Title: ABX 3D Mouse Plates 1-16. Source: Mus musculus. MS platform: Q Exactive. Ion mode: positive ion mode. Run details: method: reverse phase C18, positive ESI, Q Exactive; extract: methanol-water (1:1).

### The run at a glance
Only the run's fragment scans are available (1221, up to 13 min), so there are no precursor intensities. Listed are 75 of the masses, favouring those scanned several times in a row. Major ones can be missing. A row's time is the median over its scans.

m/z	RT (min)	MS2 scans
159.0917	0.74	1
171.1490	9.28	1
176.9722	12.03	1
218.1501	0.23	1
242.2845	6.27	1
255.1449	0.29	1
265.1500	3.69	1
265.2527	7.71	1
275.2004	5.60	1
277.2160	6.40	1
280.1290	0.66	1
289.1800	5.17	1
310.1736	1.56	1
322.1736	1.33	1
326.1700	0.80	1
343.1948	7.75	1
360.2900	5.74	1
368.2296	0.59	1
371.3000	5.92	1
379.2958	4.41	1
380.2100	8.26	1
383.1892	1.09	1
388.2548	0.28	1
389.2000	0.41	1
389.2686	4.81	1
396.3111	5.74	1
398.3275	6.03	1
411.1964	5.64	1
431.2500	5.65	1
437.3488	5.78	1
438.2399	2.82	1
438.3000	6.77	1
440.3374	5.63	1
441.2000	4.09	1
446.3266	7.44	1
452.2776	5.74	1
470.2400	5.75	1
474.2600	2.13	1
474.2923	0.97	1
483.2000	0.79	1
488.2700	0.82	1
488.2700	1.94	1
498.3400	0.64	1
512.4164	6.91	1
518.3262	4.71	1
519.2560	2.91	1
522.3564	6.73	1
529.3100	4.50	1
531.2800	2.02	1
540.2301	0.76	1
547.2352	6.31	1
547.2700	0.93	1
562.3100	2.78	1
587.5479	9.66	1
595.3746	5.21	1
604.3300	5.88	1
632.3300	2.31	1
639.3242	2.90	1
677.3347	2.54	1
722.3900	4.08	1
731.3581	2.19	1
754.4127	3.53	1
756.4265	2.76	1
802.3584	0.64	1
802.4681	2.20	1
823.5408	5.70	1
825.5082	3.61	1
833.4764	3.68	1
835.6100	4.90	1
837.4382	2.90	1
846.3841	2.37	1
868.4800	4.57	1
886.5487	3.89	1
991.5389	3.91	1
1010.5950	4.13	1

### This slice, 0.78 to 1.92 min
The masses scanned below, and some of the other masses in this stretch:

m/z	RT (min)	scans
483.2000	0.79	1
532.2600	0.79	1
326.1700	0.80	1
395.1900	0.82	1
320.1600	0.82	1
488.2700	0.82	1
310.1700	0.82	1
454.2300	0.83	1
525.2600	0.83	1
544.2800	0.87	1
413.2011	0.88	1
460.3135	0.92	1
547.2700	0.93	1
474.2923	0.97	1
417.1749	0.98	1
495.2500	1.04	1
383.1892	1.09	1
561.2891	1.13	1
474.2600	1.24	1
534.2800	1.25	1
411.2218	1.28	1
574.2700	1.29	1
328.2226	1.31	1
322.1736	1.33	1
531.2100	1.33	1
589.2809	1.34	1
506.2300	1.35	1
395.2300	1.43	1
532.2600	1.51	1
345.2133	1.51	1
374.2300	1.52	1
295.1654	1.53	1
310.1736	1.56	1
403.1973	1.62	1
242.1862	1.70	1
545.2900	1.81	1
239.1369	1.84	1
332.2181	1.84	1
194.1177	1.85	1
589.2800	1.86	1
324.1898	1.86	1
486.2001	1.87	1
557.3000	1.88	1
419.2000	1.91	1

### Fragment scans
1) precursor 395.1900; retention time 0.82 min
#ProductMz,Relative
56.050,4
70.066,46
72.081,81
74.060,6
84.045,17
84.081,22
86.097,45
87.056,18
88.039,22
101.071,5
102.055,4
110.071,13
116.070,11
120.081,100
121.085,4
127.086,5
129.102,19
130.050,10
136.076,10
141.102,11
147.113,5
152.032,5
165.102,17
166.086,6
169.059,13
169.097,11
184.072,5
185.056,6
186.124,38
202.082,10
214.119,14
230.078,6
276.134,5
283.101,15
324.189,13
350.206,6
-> Ion formula probably C16H28N4NaO6+. This ion alone may not settle the call.
Peaks:
m/z 324.189 C14H27N3NaO4+ (loss of C2HNO2)
m/z 283.101 C9H16N4NaO5+ (loss of C7H12O)
m/z 214.119 C9H16N3O3+ (loss of C7H12NNaO3)
m/z 202.082 C7H12N3O4+ (loss of C9H16NNaO2)
m/z 186.124 C8H16N3O2+
m/z 185.056 C7H9N2O4+
m/z 169.097 C8H13N2O2+
m/z 169.059 C5H10N2NaO3+
m/z 166.086 C9H12NO2+
m/z 165.102 C9H13N2O+
m/z 152.032 C5H7NNaO3+
m/z 147.113 C6H15N2O2+
m/z 141.102 C7H13N2O+
m/z 136.076 C8H10NO+
m/z 130.050 C5H8NO3+
m/z 127.086 C6H11N2O+
m/z 120.081 C8H10N+
m/z 116.070 C5H10NO2+
m/z 110.071 C5H8N3+
m/z 102.055 C4H8NO2+
m/z 101.071 C4H9N2O+
m/z 88.039 C3H6NO2+
m/z 87.056 C3H7N2O+
m/z 86.097 C5H12N+
m/z 84.081 C5H10N+
m/z 84.045 C4H6NO+
m/z 74.060 C3H8NO+
m/z 72.081 C4H10N+
m/z 70.066 C4H8N+
m/z 56.050 C3H6N+

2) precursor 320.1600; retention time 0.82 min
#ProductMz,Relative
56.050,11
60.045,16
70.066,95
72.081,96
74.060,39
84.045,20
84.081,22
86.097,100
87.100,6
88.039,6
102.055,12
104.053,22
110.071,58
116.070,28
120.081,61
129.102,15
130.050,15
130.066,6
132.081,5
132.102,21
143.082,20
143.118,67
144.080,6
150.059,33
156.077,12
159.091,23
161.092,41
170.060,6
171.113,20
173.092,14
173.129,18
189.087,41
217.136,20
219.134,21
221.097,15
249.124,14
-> Ion formula probably C16H22N3O4+. A better scan would help confirm this.
Peaks:
m/z 249.124 C13H17N2O3+ (loss of C3H5NO)
m/z 189.087 C7H13N2O4+ (loss of C9H9N)
m/z 173.129 C8H17N2O2+ (loss of C8H5NO2)
m/z 173.092 C7H13N2O3+ (loss of C9H9NO)
m/z 171.113 C8H15N2O2+ (loss of C8H7NO2)
m/z 170.060 C11H8NO+ (loss of C5H14N2O3)
m/z 161.092 C6H13N2O3+ (loss of C10H9NO)
m/z 159.091 C10H11N2+ (loss of C6H11NO4)
m/z 156.077 C6H10N3O2+ (loss of C10H12O2)
m/z 144.080 C10H10N+ (loss of C6H12N2O4)
m/z 143.118 C7H15N2O+ (loss of C9H7NO3)
m/z 143.082 C6H11N2O2+ (loss of C10H11NO2)
m/z 132.102 C6H14NO2+ (loss of C10H8N2O2)
m/z 132.081 C9H10N+ (loss of C7H12N2O4)
m/z 130.066 C9H8N+ (loss of C7H14N2O4)
m/z 130.050 C5H8NO3+ (loss of C11H14N2O)
m/z 120.081 C8H10N+
m/z 116.070 C5H10NO2+
m/z 110.071 C5H8N3+
m/z 102.055 C4H8NO2+
m/z 88.039 C3H6NO2+
m/z 86.097 C5H12N+
m/z 84.081 C5H10N+
m/z 84.045 C4H6NO+
m/z 74.060 C3H8NO+
m/z 72.081 C4H10N+
m/z 70.066 C4H8N+
m/z 60.045 C2H6NO+
m/z 56.050 C3H6N+

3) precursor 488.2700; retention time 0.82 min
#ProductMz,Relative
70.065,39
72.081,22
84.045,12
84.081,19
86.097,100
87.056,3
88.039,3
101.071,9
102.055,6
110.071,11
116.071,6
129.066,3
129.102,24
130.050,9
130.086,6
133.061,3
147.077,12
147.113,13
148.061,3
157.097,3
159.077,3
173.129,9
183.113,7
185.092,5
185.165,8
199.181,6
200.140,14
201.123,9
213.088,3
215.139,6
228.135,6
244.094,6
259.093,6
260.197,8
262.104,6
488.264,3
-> Ion formula probably C21H38N5O8+.
Peaks:
m/z 262.104 C9H16N3O6+
m/z 260.197 C12H26N3O3+
m/z 259.093 C10H15N2O6+
m/z 244.094 C9H14N3O5+
m/z 228.135 C10H18N3O3+
m/z 215.139 C10H19N2O3+
m/z 201.123 C9H17N2O3+
m/z 200.140 C9H18N3O2+
m/z 199.181 C11H23N2O+
m/z 185.165 C10H21N2O+
m/z 185.092 C8H13N2O3+
m/z 183.113 C9H15N2O2+
m/z 173.129 C8H17N2O2+
m/z 147.113 C6H15N2O2+
m/z 147.077 C5H11N2O3+
m/z 130.086 C6H12NO2+
m/z 130.050 C5H8NO3+
m/z 116.071 C5H10NO2+
m/z 110.071 C5H8N3+
m/z 102.055 C4H8NO2+
m/z 101.071 C4H9N2O+
m/z 86.097 C5H12N+
m/z 84.081 C5H10N+
m/z 84.045 C4H6NO+
m/z 72.081 C4H10N+
m/z 70.065 C4H8N+

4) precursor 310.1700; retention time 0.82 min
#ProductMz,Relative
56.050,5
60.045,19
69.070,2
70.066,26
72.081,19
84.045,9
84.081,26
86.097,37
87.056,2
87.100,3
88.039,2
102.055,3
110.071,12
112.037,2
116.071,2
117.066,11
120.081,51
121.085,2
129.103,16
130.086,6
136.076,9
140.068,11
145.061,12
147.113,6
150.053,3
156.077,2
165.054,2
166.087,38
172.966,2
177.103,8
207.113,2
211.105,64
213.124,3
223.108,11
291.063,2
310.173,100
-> Low-mass fragments fit 136.076 C8H10NO+, 120.081 C8H10N+, 110.071 C5H8N3+, 86.097 C5H12N+, 84.081 C5H10N+, 84.045 C4H6NO+, 72.081 C4H10N+, 70.066 C4H8N+, 60.045 C2H6NO+, 56.050 C3H6N+. Often a marker: 120.081 (phenylalanine immonium), 110.071 (histidine immonium), 86.097 (leucine or isoleucine immonium); isomers are possible.

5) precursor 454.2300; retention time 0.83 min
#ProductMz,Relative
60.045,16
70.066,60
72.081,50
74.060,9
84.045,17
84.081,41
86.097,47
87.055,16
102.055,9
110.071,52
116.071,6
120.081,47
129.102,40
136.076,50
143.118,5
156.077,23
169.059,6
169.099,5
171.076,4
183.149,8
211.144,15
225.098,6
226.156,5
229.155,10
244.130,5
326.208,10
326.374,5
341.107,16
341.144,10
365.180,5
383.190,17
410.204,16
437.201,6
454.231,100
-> Ion formula probably C20H32N5O7+. This ion alone may not settle the call.
Peaks:
m/z 454.231 C20H32N5O7+ precursor
m/z 410.204 C18H28N5O6+ (loss of C2H4O)
m/z 326.208 C16H28N3O4+ (loss of C4H4N2O3)
m/z 244.130 C10H18N3O4+
m/z 229.155 C11H21N2O3+
m/z 226.156 C11H20N3O2+
m/z 211.144 C11H19N2O2+
m/z 183.149 C10H19N2O+
m/z 171.076 C7H11N2O3+
m/z 156.077 C6H10N3O2+
m/z 143.118 C7H15N2O+
m/z 136.076 C8H10NO+
m/z 120.081 C8H10N+
m/z 116.071 C5H10NO2+
m/z 110.071 C5H8N3+
m/z 102.055 C4H8NO2+
m/z 87.055 C3H7N2O+
m/z 86.097 C5H12N+
m/z 84.081 C5H10N+
m/z 84.045 C4H6NO+
m/z 74.060 C3H8NO+
m/z 72.081 C4H10N+
m/z 70.066 C4H8N+
m/z 60.045 C2H6NO+

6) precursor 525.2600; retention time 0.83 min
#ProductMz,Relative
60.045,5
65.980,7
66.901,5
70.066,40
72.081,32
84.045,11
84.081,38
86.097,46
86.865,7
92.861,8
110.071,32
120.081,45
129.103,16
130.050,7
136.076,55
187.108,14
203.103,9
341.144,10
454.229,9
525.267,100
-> Low-mass fragments fit 136.076 C8H10NO+, 130.050 C5H8NO3+, 120.081 C8H10N+, 110.071 C5H8N3+, 86.097 C5H12N+, 84.081 C5H10N+, 84.045 C4H6NO+, 72.081 C4H10N+, 70.066 C4H8N+, 60.045 C2H6NO+. Often a marker: 136.076 (tyrosine immonium), 120.081 (phenylalanine immonium), 110.071 (histidine immonium); isomers are possible.

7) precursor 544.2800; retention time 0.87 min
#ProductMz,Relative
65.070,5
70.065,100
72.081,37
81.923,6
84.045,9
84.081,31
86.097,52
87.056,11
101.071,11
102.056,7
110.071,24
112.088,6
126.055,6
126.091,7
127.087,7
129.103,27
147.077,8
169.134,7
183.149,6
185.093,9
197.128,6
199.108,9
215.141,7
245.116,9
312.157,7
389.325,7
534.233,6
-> Low-mass fragments fit 169.134 C9H17N2O+, 110.071 C5H8N3+, 102.056 C4H8NO2+, 101.071 C4H9N2O+, 87.056 C3H7N2O+, 86.097 C5H12N+, 84.081 C5H10N+, 84.045 C4H6NO+, 72.081 C4H10N+, 70.065 C4H8N+. Often a marker: 110.071 (histidine immonium), 86.097 (leucine or isoleucine immonium), 84.081 (lysine or pipecolate immonium); isomers are possible. Tentative formulas, best first: C32H38N3O5+ 0.18.

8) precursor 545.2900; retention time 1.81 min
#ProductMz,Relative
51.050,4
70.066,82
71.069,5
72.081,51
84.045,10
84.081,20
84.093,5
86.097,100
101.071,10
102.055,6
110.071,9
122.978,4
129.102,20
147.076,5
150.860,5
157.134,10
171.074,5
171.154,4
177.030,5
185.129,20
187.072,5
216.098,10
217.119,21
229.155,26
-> Ion formula probably C23H41N6O9+. Likely class: Polypeptides. A better scan would help confirm this.
Peaks:
m/z 229.155 C11H21N2O3+
m/z 216.098 C8H14N3O4+
m/z 185.129 C9H17N2O2+
m/z 177.030 C8H5N2O3+
m/z 157.134 C8H17N2O+
m/z 147.076 C5H11N2O3+
m/z 110.071 C5H8N3+
m/z 102.055 C4H8NO2+
m/z 101.071 C4H9N2O+
m/z 86.097 C5H12N+
m/z 84.081 C5H10N+
m/z 84.045 C4H6NO+
m/z 72.081 C4H10N+
m/z 70.066 C4H8N+

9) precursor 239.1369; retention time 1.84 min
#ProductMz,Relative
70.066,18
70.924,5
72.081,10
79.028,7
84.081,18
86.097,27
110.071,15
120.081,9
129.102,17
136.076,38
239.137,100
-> Likely formula C10H20N2O3 ([M+Na]+, ion C10H20N2NaO3+). Likely class: Carboxylic acids and derivatives. This ion alone may not settle the call.
Peaks:
m/z 239.137 C10H20N2NaO3+ precursor
m/z 136.076 C8H10NO+
m/z 120.081 C8H10N+
m/z 86.097 C5H12N+ (loss of C5H8NNaO3)
m/z 84.081 C5H10N+ (loss of C5H10NNaO3)
m/z 79.028 C4H3N2+
m/z 72.081 C4H10N+ (loss of C6H10NNaO3)
m/z 70.066 C4H8N+ (loss of C6H12NNaO3)

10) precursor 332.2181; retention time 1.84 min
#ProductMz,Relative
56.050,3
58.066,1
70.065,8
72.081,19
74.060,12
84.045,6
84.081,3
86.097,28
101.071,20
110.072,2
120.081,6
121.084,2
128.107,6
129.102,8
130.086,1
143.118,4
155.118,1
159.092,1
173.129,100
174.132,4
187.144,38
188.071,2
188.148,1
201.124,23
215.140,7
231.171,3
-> Likely formula C15H29N3O5 ([M+H]+, ion C15H30N3O5+).
Peaks:
m/z 215.140 C10H19N2O3+ (loss of C5H11NO2)
m/z 201.124 C9H17N2O3+ (loss of C6H13NO2)
m/z 187.144 C9H19N2O2+ (loss of C6H11NO3)
m/z 173.129 C8H17N2O2+ (loss of C7H13NO3)
m/z 128.107 C7H14NO+
m/z 120.081 C8H10N+
m/z 101.071 C4H9N2O+
m/z 86.097 C5H12N+
m/z 84.045 C4H6NO+
m/z 74.060 C3H8NO+
m/z 72.081 C4H10N+
m/z 70.065 C4H8N+
Ranked candidates for C15H29N3O5 [M+H]+:
Thr-Val-Leu, CC(C)CC(NC(=O)C(NC(=O)C(N)C(C)O)C(C)C)C(=O)O: 0.20
Thr-Val-Ile, CCC(C)C(NC(=O)C(NC(=O)C(N)C(C)O)C(C)C)C(=O)O: 0.14
none of these: 0.66

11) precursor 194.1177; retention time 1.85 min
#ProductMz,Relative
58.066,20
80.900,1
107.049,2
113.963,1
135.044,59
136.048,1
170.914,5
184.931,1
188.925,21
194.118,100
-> Tentatively (4-carboxyphenyl)methyl-trimethylazanium, C[N+](C)(C)Cc1ccc(C(=O)O)cc1 or a related isomer (C11H16NO2, [M]+). Likely class: Benzene and substituted derivatives.
Peaks:
m/z 194.118 C11H16NO2+ precursor
m/z 135.044 C8H7O2+ (loss of C3H9N)
m/z 58.066 C3H8N+ (loss of C8H8O2)
Ranked candidates for C11H16NO2 [M]+:
(4-carboxyphenyl)methyl-trimethylazanium, C[N+](C)(C)Cc1ccc(C(=O)O)cc1: 0.43
(3-carboxyphenyl)methyl-trimethylazanium, C[N+](C)(C)Cc1cccc(C(=O)O)c1: 0.03
none of these: 0.54

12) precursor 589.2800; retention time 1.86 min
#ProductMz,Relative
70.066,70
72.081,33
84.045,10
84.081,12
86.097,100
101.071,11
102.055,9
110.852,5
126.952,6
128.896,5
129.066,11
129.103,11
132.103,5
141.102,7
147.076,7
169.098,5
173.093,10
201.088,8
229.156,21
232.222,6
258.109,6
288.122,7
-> Ion formula probably C24H41N6O11+. A better scan would help confirm this.
Peaks:
m/z 258.109 C10H16N3O5+
m/z 229.156 C11H21N2O3+
m/z 173.093 C7H13N2O3+
m/z 169.098 C8H13N2O2+
m/z 147.076 C5H11N2O3+
m/z 141.102 C7H13N2O+
m/z 132.103 C6H14NO2+
m/z 129.066 C5H9N2O2+
m/z 102.055 C4H8NO2+
m/z 101.071 C4H9N2O+
m/z 86.097 C5H12N+
m/z 84.081 C5H10N+
m/z 84.045 C4H6NO+
m/z 72.081 C4H10N+
m/z 70.066 C4H8N+

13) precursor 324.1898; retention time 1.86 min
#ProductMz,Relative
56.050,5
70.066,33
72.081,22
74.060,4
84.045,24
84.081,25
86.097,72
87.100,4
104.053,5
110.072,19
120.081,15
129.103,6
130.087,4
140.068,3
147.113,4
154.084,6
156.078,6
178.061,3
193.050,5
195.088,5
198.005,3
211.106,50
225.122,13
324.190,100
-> Likely formula C14H27N3O4 ([M+Na]+, ion C14H27N3NaO4+).
Peaks:
m/z 324.190 C14H27N3NaO4+ precursor
m/z 225.122 C9H18N2NaO3+ (loss of C5H9NO)
m/z 211.106 C8H16N2NaO3+ (loss of C6H11NO)
m/z 156.078 C6H10N3O2+ (loss of C8H17NaO2)
m/z 154.084 C6H13NNaO2+ (loss of C8H14N2O2)
m/z 147.113 C6H15N2O2+ (loss of C8H12NNaO2)
m/z 140.068 C5H11NNaO2+ (loss of C9H16N2O2)
m/z 130.087 C6H12NO2+ (loss of C8H15N2NaO2)
m/z 120.081 C8H10N+
m/z 110.072 C5H8N3+
m/z 86.097 C5H12N+
m/z 84.081 C5H10N+
m/z 84.045 C4H6NO+
m/z 74.060 C3H8NO+
m/z 72.081 C4H10N+
m/z 70.066 C4H8N+
m/z 56.050 C3H6N+

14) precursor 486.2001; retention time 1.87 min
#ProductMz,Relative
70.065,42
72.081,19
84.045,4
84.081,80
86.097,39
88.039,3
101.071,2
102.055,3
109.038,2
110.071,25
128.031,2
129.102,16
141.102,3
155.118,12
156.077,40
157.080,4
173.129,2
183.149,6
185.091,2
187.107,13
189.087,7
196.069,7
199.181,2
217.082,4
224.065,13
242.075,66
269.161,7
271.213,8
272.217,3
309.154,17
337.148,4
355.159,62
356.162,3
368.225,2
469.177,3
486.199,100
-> Likely formula C18H33N5O7S ([M+Na]+, ion C18H33N5NaO7S+). This ion alone may not settle the call.
Peaks:
m/z 486.199 C18H33N5NaO7S+ precursor
m/z 355.159 C13H24N4NaO6+ (loss of C5H9NOS)
m/z 337.148 C13H22N4NaO5+ (loss of C5H11NO2S)
m/z 271.213 C13H27N4O2+
m/z 224.065 C7H11N3NaO4+
m/z 217.082 C8H13N2O5+
m/z 196.069 C6H11N3NaO3+
m/z 189.087 C7H13N2O4+
m/z 187.107 C8H15N2O3+
m/z 183.149 C10H19N2O+
m/z 156.077 C6H10N3O2+
m/z 155.118 C8H15N2O+
m/z 110.071 C5H8N3+
m/z 88.039 C3H6NO2+
m/z 86.097 C5H12N+
m/z 84.081 C5H10N+
m/z 84.045 C4H6NO+
m/z 72.081 C4H10N+
m/z 70.065 C4H8N+

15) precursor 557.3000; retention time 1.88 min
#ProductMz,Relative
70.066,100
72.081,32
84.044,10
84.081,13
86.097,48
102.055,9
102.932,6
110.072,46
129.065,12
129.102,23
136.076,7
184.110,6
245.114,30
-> Low-mass fragments fit 136.076 C8H10NO+, 129.065 C5H9N2O2+, 110.072 C5H8N3+, 102.055 C4H8NO2+, 86.097 C5H12N+, 84.081 C5H10N+, 84.044 C4H6NO+, 72.081 C4H10N+, 70.066 C4H8N+. Often a marker: 110.072 (histidine immonium), 86.097 (leucine or isoleucine immonium), 70.066 (proline immonium); isomers are possible.

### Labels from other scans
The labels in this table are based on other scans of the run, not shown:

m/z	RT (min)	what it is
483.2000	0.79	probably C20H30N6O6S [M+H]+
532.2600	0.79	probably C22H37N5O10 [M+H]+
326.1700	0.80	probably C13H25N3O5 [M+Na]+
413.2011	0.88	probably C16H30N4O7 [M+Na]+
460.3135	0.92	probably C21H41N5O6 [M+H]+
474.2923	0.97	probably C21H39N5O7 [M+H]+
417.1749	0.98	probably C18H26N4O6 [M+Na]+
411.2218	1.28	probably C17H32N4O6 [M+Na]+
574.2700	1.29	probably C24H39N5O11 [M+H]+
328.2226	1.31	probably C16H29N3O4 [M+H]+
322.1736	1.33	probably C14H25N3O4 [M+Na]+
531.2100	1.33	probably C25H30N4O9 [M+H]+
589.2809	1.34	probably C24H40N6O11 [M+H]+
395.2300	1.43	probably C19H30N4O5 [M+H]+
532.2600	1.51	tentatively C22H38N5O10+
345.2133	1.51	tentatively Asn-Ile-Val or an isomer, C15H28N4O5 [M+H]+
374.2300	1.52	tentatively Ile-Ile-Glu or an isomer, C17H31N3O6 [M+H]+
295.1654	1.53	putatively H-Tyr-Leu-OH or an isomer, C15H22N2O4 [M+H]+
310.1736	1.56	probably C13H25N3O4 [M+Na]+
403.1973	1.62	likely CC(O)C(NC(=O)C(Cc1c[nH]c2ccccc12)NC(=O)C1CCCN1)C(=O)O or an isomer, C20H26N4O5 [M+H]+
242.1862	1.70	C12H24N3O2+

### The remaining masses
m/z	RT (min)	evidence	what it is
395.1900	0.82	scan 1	tentatively C16H28N4NaO6+
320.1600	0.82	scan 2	tentatively C16H22N3O4+
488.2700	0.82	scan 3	tentatively C21H38N5O8+
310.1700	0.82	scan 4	not assigned
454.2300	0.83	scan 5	tentatively C20H32N5O7+
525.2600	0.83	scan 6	not assigned
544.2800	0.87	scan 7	not assigned
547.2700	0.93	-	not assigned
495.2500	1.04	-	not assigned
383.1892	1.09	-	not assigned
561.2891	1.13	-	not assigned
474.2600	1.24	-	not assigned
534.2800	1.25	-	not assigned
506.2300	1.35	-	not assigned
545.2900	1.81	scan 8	tentatively C23H41N6O9+
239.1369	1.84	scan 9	probably C10H20N2O3 [M+Na]+
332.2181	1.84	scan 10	probably C15H29N3O5 [M+H]+
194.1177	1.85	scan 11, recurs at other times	tentatively (4-carboxyphenyl)methyl-trimethylazanium or an isomer, C11H16NO2 [M]+, usually a lab contaminant (perhaps background, or a peak's tail)
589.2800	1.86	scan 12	tentatively C24H41N6O11+
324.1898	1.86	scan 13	probably C14H27N3O4 [M+Na]+
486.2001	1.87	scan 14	probably C18H33N5O7S [M+Na]+
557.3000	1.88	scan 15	not assigned
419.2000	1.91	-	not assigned